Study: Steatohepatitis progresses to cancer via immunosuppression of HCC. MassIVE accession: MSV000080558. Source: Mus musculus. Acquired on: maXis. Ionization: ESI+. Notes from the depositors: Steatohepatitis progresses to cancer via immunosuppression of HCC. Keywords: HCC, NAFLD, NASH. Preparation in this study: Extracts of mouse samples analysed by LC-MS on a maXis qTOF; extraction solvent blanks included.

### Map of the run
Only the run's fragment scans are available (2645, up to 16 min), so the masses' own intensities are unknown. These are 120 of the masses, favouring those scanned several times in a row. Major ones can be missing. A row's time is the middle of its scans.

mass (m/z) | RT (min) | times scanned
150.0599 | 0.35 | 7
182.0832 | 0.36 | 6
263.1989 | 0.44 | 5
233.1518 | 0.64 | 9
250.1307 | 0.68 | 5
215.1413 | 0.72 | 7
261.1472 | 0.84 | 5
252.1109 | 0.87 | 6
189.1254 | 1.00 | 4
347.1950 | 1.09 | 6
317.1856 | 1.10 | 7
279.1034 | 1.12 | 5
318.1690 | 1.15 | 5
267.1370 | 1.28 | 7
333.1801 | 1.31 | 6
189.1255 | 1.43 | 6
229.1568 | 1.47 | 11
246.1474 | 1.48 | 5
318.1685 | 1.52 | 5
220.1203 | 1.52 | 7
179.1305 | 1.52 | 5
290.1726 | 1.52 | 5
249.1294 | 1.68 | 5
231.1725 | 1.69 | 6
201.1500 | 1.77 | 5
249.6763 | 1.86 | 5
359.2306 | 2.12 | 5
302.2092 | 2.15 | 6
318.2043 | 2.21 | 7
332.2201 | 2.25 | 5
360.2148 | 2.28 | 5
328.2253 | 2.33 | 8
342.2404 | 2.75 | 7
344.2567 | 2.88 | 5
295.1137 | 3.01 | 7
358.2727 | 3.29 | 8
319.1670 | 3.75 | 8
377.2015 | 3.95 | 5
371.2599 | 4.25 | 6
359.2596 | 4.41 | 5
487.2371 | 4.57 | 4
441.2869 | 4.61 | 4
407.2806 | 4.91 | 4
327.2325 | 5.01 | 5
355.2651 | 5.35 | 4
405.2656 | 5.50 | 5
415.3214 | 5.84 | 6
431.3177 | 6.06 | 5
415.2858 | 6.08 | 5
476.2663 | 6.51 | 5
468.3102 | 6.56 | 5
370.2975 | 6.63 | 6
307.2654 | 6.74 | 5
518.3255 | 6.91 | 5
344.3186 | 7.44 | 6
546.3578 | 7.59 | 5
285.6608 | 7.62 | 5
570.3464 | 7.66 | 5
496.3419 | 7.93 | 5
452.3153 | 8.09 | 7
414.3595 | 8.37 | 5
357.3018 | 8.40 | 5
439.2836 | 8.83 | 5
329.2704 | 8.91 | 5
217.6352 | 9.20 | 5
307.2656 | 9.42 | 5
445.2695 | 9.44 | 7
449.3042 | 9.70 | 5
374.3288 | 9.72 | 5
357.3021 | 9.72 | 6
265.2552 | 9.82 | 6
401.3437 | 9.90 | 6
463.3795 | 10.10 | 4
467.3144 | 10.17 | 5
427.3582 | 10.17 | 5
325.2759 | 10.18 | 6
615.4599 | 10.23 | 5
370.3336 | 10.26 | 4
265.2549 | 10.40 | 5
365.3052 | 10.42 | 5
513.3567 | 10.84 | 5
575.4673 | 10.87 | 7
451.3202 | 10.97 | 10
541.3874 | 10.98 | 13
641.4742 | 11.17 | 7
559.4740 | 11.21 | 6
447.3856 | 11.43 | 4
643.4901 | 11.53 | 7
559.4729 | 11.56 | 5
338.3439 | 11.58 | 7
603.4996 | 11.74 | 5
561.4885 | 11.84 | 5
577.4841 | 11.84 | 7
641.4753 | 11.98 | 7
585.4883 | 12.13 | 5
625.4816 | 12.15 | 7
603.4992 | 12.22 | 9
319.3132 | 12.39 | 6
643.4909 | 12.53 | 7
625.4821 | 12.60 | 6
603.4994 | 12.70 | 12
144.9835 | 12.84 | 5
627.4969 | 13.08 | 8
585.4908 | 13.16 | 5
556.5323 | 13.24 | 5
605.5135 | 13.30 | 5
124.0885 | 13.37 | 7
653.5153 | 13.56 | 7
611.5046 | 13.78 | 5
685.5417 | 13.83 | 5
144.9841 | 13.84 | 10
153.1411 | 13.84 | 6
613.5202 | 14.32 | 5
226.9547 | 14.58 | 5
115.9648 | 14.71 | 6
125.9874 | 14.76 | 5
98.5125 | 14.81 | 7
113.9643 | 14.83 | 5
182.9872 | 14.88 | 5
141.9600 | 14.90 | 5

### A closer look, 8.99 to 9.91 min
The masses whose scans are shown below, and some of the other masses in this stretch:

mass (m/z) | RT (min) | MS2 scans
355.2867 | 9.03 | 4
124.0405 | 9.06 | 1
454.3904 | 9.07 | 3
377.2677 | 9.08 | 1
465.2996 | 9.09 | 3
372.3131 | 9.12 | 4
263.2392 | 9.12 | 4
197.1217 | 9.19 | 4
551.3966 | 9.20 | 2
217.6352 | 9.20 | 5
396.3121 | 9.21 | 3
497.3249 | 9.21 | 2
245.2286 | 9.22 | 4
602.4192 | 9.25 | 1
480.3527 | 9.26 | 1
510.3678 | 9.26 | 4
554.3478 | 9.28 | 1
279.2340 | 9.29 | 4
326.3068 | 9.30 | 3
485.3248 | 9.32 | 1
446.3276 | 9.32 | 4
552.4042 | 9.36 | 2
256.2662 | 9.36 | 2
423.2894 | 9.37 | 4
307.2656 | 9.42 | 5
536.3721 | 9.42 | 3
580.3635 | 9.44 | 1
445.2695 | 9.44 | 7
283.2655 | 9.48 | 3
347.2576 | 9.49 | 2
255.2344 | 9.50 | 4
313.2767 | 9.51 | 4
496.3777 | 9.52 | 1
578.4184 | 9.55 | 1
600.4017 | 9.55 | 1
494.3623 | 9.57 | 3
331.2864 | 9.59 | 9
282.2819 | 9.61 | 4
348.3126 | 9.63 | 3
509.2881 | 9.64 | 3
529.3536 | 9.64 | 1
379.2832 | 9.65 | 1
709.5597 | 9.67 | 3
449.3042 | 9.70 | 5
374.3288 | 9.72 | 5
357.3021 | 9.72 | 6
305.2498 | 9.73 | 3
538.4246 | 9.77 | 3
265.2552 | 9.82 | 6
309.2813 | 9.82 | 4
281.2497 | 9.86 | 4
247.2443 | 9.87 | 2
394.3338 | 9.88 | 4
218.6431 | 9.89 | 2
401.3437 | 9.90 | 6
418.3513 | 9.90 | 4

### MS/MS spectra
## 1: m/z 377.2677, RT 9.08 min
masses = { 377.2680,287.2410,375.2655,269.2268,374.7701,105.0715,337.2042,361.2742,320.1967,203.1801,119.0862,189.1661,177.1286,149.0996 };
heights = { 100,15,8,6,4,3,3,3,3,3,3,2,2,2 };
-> Tentative composition C23H37O4+. A better scan would help confirm this.
Annotated peaks: 105.0715: C8H9+ | 119.0862: C9H11+ | 177.1286: C12H17O+ | 189.1661: C14H21+ | 203.1801: C15H23+ | 269.2268: C20H29+ | 287.2410: C20H31O+ (C3H6O3 lost) | 377.2680: C23H37O4+ precursor

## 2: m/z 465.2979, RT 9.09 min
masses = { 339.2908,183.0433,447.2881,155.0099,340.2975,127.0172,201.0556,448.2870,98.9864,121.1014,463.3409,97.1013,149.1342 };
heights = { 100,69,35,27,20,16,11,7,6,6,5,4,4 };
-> C23H46O7P+; most likely C23H45O7P as [M+H]+. No structure assigned.
Annotated peaks: 97.1013: C7H13+ | 98.9864: H4O4P+ | 121.1014: C9H13+ | 155.0099: C3H8O5P+ | 183.0433: C5H12O5P+ | 339.2908: C21H39O3+ | 447.2881: C23H44O6P+ (H2O lost)
Possible structures for C23H45O7P [M+H]+ (probability): CCCCCCCCC=CCCCCCCCC(=O)OCC(O)COP(=O)(O)OCC 0.50 | CCCCCCCCC=CCCCCCCCC(=O)OCC(O)COP(=O)(OC)OC 0.18 | something else 0.32

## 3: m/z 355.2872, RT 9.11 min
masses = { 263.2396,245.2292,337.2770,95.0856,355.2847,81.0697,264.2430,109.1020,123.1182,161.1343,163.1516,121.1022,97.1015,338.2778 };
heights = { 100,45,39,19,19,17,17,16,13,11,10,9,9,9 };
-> Lipid MG 18:2 (C21H38O4, [M+H]+), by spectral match. Belongs to monoacylglycerol.
Annotated peaks: 81.0697: C6H9+ | 95.0856: C7H11+ | 97.1015: C7H13+ | 109.1020: C8H13+ | 121.1022: C9H13+ | 123.1182: C9H15+ | 161.1343: C12H17+ | 245.2292: C18H29+ | 263.2396: C18H31O+ (C3H8O3 lost) | 355.2847: C21H39O4+ precursor

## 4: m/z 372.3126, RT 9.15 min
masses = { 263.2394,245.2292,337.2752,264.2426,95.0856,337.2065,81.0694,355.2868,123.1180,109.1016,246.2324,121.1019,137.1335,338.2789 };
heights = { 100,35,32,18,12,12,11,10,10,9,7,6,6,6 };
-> C21H42NO4+; most likely C21H38O4 as [M+NH4]+. No structure assigned.
Annotated peaks: 81.0694: C6H9+ | 95.0856: C7H11+ | 109.1016: C8H13+ | 121.1019: C9H13+ | 123.1180: C9H15+ | 137.1335: C10H17+ | 245.2292: C18H29+ | 263.2394: C18H31O+ | 337.2752: C21H37O3+ (H2O + NH3 lost) | 355.2868: C21H39O4+ (NH3 lost)

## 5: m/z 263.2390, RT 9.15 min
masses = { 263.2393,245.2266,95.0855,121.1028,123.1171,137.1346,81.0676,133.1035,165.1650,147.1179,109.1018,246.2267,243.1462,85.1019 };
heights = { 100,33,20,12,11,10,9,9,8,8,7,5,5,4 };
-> The ion is C18H31O+. Class: Fatty Acyls. May be an in-source fragment.
Annotated peaks: 85.1019: C6H13+ | 95.0855: C7H11+ | 109.1018: C8H13+ | 121.1028: C9H13+ | 123.1171: C9H15+ | 133.1035: C10H13+ | 137.1346: C10H17+ | 147.1179: C11H15+ | 165.1650: C12H21+ (C6H10O lost) | 245.2266: C18H29+ (H2O lost) | 263.2393: C18H31O+ precursor

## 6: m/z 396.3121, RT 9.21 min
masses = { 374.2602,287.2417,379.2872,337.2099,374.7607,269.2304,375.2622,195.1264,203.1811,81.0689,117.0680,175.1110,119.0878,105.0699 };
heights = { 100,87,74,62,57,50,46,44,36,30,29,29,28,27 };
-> Tentative composition C23H42NO4+.

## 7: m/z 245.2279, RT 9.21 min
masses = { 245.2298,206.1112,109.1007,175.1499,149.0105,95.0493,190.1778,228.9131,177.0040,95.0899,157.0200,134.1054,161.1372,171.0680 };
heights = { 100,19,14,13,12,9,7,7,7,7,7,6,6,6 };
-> The ion is C18H29+. A better scan would help confirm this.

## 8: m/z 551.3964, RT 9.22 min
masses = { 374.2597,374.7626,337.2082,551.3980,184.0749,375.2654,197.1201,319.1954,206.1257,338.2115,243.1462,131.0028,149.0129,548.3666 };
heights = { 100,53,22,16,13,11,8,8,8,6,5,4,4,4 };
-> Tentative composition C31H56N2O4P+. Another ion of the same compound would help confirm this.

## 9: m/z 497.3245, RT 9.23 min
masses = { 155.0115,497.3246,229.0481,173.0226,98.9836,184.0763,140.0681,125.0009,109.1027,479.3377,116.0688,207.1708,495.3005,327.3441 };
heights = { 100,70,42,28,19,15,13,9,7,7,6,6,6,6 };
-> Tentatively the lipid LPG O-18:1 (C24H49O8P, [M+H]+). A better scan would help confirm this.
Annotated peaks: 98.9836: H4O4P+ | 109.1027: C8H13+ | 125.0009: C2H6O4P+ | 155.0115: C3H8O5P+ | 173.0226: C3H10O6P+ | 229.0481: C6H14O7P+ | 497.3246: C24H50O8P+ precursor

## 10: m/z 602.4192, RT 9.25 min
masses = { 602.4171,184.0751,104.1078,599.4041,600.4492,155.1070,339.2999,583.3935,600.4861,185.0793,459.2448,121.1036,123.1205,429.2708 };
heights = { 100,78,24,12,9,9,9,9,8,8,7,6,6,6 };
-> Lipid: LPC 24:3 (C32H60NO7P, [M+H]+).
Annotated peaks: 104.1078: C5H14NO+ | 121.1036: C9H13+ | 155.1070: C9H15O2+ | 602.4171: C32H61NO7P+ precursor

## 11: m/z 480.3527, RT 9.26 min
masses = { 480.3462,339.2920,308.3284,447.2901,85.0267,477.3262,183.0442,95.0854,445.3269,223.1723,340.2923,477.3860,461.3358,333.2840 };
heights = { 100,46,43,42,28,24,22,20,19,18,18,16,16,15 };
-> Tentative composition C24H51NO6P+. A better scan would help confirm this.

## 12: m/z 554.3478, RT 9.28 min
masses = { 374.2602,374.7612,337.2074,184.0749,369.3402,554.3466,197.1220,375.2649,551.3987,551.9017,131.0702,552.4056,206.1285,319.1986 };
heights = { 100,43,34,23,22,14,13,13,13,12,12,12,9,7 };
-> C26H53NO9P+; most likely C26H52NO9P as [M+H]+. No structure assigned. Class: Glycerophospholipids.
Annotated peaks: 131.0702: C6H11O3+ | 184.0749: C5H15NO4P+ | 369.3402: C23H45O3+ | 554.3466: C26H53NO9P+ precursor

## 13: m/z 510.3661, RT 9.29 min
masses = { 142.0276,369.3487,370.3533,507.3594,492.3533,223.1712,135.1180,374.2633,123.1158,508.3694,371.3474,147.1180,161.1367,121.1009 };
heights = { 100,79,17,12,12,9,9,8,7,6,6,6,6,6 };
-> Tentative composition C29H52NO4S+. A better scan would help confirm this.
Annotated peaks: 121.1009: C9H13+ | 135.1180: C10H15+ | 147.1180: C11H15+ | 161.1367: C9H21S+ | 223.1712: C14H23O2+ | 492.3533: C29H50NO3S+ (H2O lost)

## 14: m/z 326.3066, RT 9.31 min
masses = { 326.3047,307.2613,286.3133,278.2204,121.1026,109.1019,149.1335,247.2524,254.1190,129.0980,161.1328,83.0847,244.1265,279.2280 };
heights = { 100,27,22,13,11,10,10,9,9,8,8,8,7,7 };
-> Tentative composition C20H40NO2+.

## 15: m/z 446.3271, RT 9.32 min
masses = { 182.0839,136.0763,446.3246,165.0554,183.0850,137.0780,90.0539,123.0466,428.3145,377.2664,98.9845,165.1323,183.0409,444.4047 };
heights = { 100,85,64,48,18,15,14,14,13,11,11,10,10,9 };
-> Level 3: C27H43NO4 | [M+H]+ | FA 18:1 amide of tyrosine or isomer.
Annotated peaks: 136.0763: C8H10NO+ | 165.0554: C9H9O3+ | 182.0839: C9H12NO3+ | 446.3246: C27H44NO4+ precursor

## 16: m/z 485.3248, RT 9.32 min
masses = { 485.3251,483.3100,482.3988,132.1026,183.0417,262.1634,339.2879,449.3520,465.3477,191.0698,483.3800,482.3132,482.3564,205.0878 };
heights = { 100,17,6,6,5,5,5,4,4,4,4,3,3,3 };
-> Tentative composition C28H46NaO5+. Another ion of the same compound would help confirm this.

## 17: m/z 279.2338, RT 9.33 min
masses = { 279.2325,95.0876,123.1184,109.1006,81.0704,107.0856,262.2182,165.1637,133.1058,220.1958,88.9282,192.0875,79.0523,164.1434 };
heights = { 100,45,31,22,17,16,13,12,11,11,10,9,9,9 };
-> Tentative composition C18H31O2+.

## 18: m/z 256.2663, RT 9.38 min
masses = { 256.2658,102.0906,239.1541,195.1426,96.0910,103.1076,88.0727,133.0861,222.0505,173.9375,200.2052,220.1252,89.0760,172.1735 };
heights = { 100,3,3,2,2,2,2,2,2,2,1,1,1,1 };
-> Tentative composition C16H34NO+. A better scan would help confirm this.

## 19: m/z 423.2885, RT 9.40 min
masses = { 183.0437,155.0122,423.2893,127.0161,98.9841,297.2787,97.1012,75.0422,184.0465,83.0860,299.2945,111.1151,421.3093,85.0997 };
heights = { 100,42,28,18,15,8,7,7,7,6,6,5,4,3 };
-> Tentative composition C21H44O6P+. A better scan would help confirm this.
Annotated peaks: 83.0860: C6H11+ | 97.1012: C7H13+ | 98.9841: H4O4P+ | 127.0161: C2H8O4P+ | 297.2787: C19H37O2+ | 299.2945: C19H39O2+ | 423.2893: C21H44O6P+ precursor

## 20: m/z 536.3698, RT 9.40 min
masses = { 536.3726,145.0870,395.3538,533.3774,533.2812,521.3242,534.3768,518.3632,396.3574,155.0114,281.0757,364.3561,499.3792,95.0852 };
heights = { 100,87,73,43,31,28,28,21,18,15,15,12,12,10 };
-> Tentatively the lipid LPE 22:1 (C27H54NO7P, [M+H]+). A better scan would help confirm this.
Annotated peaks: 95.0852: C7H11+ | 145.0870: C7H13O3+ | 155.0114: C3H8O5P+ | 364.3561: C24H46NO+ | 395.3538: C25H47O3+ | 518.3632: C27H53NO6P+ (H2O lost) | 536.3726: C27H55NO7P+ precursor

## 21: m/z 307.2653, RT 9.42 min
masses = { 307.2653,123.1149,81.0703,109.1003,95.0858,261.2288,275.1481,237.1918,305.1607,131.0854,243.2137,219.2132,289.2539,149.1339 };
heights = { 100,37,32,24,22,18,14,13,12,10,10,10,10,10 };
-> Losses from the precursor: H2O to 289.2539. Fragments with one fitting formula: 149.1339 C11H17+.

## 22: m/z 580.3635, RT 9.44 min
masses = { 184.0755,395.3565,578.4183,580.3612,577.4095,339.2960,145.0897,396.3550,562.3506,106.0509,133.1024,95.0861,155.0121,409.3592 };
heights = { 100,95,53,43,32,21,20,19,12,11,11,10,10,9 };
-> Probably PS O-22:1, C28H54NO9P, as [M+H]+.
Annotated peaks: 95.0861: C7H11+ | 106.0509: C3H8NO3+ | 133.1024: C10H13+ | 155.0121: C3H8O5P+ | 395.3565: C25H47O3+ | 562.3506: C28H53NO8P+ (H2O lost) | 580.3612: C28H55NO9P+ precursor

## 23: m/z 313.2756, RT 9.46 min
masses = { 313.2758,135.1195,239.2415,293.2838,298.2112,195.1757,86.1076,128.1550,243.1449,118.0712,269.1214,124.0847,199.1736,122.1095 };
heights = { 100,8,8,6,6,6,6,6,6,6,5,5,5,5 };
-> Tentative composition C19H37O3+. A better scan would help confirm this.

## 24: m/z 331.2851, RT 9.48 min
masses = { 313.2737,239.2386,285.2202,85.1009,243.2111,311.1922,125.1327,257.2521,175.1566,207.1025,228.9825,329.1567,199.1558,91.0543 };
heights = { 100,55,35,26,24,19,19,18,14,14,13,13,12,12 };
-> Tentative composition C19H39O4+.
Annotated peaks: 85.1009: C6H13+ | 91.0543: C7H7+ | 125.1327: C9H17+ | 239.2386: C16H31O+ (C3H8O3 lost) | 243.2111: C18H27+ | 313.2737: C19H37O3+ (H2O lost)

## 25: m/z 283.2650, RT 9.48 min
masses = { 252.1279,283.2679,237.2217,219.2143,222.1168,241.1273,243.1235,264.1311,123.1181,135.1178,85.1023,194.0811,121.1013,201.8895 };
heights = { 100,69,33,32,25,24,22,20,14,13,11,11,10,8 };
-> Tentative composition C18H35O2+.

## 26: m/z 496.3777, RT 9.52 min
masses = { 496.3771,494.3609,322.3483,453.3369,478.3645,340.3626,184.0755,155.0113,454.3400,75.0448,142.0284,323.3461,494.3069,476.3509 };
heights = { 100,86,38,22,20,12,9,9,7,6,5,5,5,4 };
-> The ion is C25H55NO6P+. Class: Glycerophospholipids.
Annotated peaks: 75.0448: C3H7O2+ | 155.0113: C3H8O5P+ | 322.3483: C22H44N+ | 340.3626: C22H46NO+ | 453.3369: C23H50O6P+ (C2H5N lost) | 478.3645: C25H53NO5P+ (H2O lost) | 496.3771: C25H55NO6P+ precursor

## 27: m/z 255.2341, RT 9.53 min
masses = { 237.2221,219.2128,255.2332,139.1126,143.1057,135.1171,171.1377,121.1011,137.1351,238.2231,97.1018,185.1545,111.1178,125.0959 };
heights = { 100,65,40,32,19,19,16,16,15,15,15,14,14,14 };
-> Probably FA 16:1, C16H30O2, as [M+H]+.
Annotated peaks: 97.1018: C7H13+ | 111.1178: C8H15+ | 121.1011: C9H13+ | 125.0959: C8H13O+ | 135.1171: C10H15+ | 137.1351: C10H17+ | 139.1126: C9H15O+ | 171.1377: C10H19O2+ (C6H12 lost) | 185.1545: C11H21O2+ (C5H10 lost) | 219.2128: C16H27+ (2 H2O lost) | 237.2221: C16H29O+ (H2O lost) | 255.2332: C16H31O2+ precursor

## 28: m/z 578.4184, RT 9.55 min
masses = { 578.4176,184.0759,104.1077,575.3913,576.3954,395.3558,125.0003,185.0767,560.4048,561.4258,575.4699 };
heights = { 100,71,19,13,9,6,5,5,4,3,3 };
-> Lipid: LPC 22:1 (C30H60NO7P, [M+H]+).
Annotated peaks: 104.1077: C5H14NO+ | 125.0003: C2H6O4P+ | 395.3558: C25H47O3+ | 578.4176: C30H61NO7P+ precursor

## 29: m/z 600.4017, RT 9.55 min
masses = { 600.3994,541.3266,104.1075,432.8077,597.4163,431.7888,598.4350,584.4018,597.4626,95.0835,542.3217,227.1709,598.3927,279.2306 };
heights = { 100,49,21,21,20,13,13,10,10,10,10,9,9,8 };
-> Comes out with scan 28, and together they fit one molecule, C30H60NO7P, as [M+H]+ there and [M+Na]+ here. So this ion is probably C30H60NNaO7P+.

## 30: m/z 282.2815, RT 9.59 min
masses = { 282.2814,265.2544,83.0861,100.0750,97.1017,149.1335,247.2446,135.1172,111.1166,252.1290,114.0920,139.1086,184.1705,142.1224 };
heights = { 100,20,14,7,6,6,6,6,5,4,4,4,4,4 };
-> Tentatively the lipid FA 18:1 amide (C18H35NO, [M+H]+).
Annotated peaks: 83.0861: C6H11+ | 97.1017: C7H13+ | 100.0750: C5H10NO+ | 111.1166: C8H15+ | 114.0920: C6H12NO+ | 135.1172: C10H15+ | 142.1224: C8H16NO+ | 149.1335: C11H17+ | 184.1705: C11H22NO+ (C7H14 lost) | 247.2446: C18H31+ (H2O + NH3 lost) | 265.2544: C18H33O+ (NH3 lost) | 282.2814: C18H36NO+ precursor

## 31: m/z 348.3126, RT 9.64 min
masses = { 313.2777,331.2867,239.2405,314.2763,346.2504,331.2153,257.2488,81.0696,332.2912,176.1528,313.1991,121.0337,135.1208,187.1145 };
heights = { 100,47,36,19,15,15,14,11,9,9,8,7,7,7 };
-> Probably MG 16:0, C19H38O4, as [M+NH4]+.
Annotated peaks: 81.0696: C6H9+ | 239.2405: C16H31O+ | 257.2488: C16H33O2+ (C3H9NO2 lost) | 313.2777: C19H37O3+ (H2O + NH3 lost) | 331.2867: C19H39O4+ (NH3 lost)

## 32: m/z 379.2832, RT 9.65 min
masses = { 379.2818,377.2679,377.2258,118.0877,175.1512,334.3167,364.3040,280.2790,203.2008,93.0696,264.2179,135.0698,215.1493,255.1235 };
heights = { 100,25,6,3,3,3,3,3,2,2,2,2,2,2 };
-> The ion is C21H40NaO4+. Another ion of the same compound would help confirm this.

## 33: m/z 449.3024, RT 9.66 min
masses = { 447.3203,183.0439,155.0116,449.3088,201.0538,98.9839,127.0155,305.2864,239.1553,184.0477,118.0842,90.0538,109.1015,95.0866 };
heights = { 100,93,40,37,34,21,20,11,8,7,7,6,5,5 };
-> Tentative composition C23H46O6P+.
Annotated peaks: 95.0866: C7H11+ | 98.9839: H4O4P+ | 109.1015: C8H13+ | 127.0155: C2H8O4P+ | 155.0116: C3H8O5P+ | 305.2864: C21H37O+ | 449.3088: C23H46O6P+ precursor
Possible structures for C23H45O6P [M+H]+ (probability): CCCCCC=CCC=CCCCCCCCCOCC(O)COP(=O)(O)OCC (in silico) 0.10 | CCCCCCCCC=CCCCCCCCC1OCC(COP(=O)(OC)OC)O1 0.05 | something else 0.85

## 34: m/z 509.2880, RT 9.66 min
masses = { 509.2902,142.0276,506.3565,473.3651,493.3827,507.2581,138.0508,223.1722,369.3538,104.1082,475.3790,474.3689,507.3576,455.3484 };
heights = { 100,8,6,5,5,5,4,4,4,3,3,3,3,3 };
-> Tentative composition C29H42NaO6+. A better scan would help confirm this.

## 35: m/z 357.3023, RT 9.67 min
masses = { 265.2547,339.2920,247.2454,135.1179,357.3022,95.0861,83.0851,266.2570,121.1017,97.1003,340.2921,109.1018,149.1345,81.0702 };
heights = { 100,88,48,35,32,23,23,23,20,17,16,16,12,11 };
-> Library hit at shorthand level: MG 18:1 | C21H40O4 | [M+H]+. Class: monoacylglycerol.
Annotated peaks: 81.0702: C6H9+ | 83.0851: C6H11+ | 95.0861: C7H11+ | 97.1003: C7H13+ | 109.1018: C8H13+ | 121.1017: C9H13+ | 135.1179: C10H15+ | 149.1345: C11H17+ | 247.2454: C18H31+ | 265.2547: C18H33O+ (C3H8O3 lost) | 339.2920: C21H39O3+ (H2O lost) | 357.3022: C21H41O4+ precursor

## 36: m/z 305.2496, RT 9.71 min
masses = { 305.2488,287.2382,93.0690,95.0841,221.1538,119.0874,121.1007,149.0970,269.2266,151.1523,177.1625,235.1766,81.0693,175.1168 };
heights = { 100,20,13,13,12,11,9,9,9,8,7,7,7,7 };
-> C20H33O2+; most likely C20H32O2 as [M+H]+. No structure assigned.
Annotated peaks: 81.0693: C6H9+ | 93.0690: C7H9+ | 119.0874: C9H11+ | 121.1007: C9H13+ | 149.0970: C10H13O+ | 221.1538: C14H21O2+ (C6H12 lost) | 269.2266: C20H29+ (2 H2O lost) | 287.2382: C20H31O+ (H2O lost) | 305.2488: C20H33O2+ precursor

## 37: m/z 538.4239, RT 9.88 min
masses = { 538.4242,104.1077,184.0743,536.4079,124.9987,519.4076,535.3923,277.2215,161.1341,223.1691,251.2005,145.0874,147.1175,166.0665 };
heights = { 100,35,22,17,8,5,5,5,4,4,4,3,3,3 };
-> C28H61NO6P+; most likely C28H60NO6P as [M+H]+. No structure assigned.
Annotated peaks: 104.1077: C5H14NO+ | 145.0874: C7H13O3+ | 147.1175: C11H15+ | 161.1341: C12H17+ | 184.0743: C5H15NO4P+ | 223.1691: C14H23O2+ | 251.2005: C16H27O2+ | 538.4242: C28H61NO6P+ precursor

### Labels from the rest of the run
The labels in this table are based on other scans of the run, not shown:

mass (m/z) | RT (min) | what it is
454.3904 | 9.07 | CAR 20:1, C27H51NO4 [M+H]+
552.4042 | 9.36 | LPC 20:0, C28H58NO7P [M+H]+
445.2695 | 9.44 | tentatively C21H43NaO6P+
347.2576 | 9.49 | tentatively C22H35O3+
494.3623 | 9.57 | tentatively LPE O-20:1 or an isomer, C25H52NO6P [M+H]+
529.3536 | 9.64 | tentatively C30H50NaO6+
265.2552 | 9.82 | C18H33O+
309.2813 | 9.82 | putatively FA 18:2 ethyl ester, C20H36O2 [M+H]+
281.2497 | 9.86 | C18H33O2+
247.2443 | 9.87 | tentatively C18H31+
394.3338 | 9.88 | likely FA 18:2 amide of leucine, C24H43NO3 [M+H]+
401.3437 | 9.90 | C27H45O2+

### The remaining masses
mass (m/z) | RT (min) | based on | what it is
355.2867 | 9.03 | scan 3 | putatively MG 18:2, C21H38O4 [M+H]+
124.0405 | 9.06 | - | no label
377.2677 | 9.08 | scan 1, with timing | tentatively C23H37O4+, though it may just be [M+Na]+ of the molecule that gives 355.2867 (putatively MG 18:2)
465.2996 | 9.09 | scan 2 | probably C23H45O7P [M+H]+
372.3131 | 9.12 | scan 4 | probably C21H38O4 [M+NH4]+
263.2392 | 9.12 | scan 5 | C18H31O+
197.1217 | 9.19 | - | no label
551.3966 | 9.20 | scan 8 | tentatively C31H56N2O4P+
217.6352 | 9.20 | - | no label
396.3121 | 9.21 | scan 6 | tentatively C23H42NO4+
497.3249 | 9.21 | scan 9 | tentatively LPG O-18:1, C24H49O8P [M+H]+
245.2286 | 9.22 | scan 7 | probably C18H29+
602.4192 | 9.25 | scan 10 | LPC 24:3, C32H60NO7P [M+H]+
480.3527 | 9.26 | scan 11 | tentatively C24H51NO6P+
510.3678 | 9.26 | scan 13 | tentatively C29H52NO4S+
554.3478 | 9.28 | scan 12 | probably C26H52NO9P [M+H]+
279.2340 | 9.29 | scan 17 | tentatively C18H31O2+
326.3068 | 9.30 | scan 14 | tentatively C20H40NO2+
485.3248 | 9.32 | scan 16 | tentatively C28H46NaO5+
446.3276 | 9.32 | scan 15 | tentatively FA 18:1 amide of tyrosine or an isomer, C27H43NO4 [M+H]+
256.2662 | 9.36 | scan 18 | tentatively C16H34NO+
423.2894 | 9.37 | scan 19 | tentatively C21H44O6P+
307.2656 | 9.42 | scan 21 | no label
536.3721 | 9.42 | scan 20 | tentatively LPE 22:1, C27H54NO7P [M+H]+
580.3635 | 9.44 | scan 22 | likely PS O-22:1, C28H54NO9P [M+H]+
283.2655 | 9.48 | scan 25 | tentatively C18H35O2+
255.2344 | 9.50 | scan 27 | likely FA 16:1, C16H30O2 [M+H]+
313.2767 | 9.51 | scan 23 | tentatively C19H37O3+
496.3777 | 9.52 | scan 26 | C25H55NO6P+
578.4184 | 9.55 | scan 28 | LPC 22:1, C30H60NO7P [M+H]+
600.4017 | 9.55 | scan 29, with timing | probably [M+Na]+ of the molecule that gives 578.4184 (LPC 22:1)
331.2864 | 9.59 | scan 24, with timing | probably [M+H]+ of the molecule that gives 348.3126 (likely MG 16:0)
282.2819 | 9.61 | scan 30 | tentatively FA 18:1 amide, C18H35NO [M+H]+, usually a lab contaminant
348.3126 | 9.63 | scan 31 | likely MG 16:0, C19H38O4 [M+NH4]+
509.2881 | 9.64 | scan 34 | tentatively C29H42NaO6+
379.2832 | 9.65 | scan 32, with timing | probably [M+Na]+ of the molecule that gives 357.3021 (putatively MG 18:1)
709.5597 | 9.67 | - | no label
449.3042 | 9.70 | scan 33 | tentatively C23H46O6P+
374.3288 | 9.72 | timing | probably [M+NH4]+ of the molecule that gives 357.3021 (putatively MG 18:1)
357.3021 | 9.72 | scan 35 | putatively MG 18:1, C21H40O4 [M+H]+
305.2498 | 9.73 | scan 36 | probably C20H32O2 [M+H]+
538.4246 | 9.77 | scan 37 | probably C28H60NO6P [M+H]+
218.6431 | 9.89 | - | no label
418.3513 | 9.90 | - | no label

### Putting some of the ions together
- At 9.55 min, 2 masses probably come from one molecule, LPC 22:1 (C30H60NO7P): 578.4184 [M+H]+ and 600.4017 [M+Na]+.
- At 9.63 min, 2 masses probably come from one molecule, likely MG 16:0 (C19H38O4): 348.3126 [M+NH4]+ and 331.2864 [M+H]+.
- At 9.72 min, 3 masses probably come from one molecule, putatively MG 18:1 (C21H40O4): 357.3021 [M+H]+, 379.2832 [M+Na]+ and 374.3288 [M+NH4]+.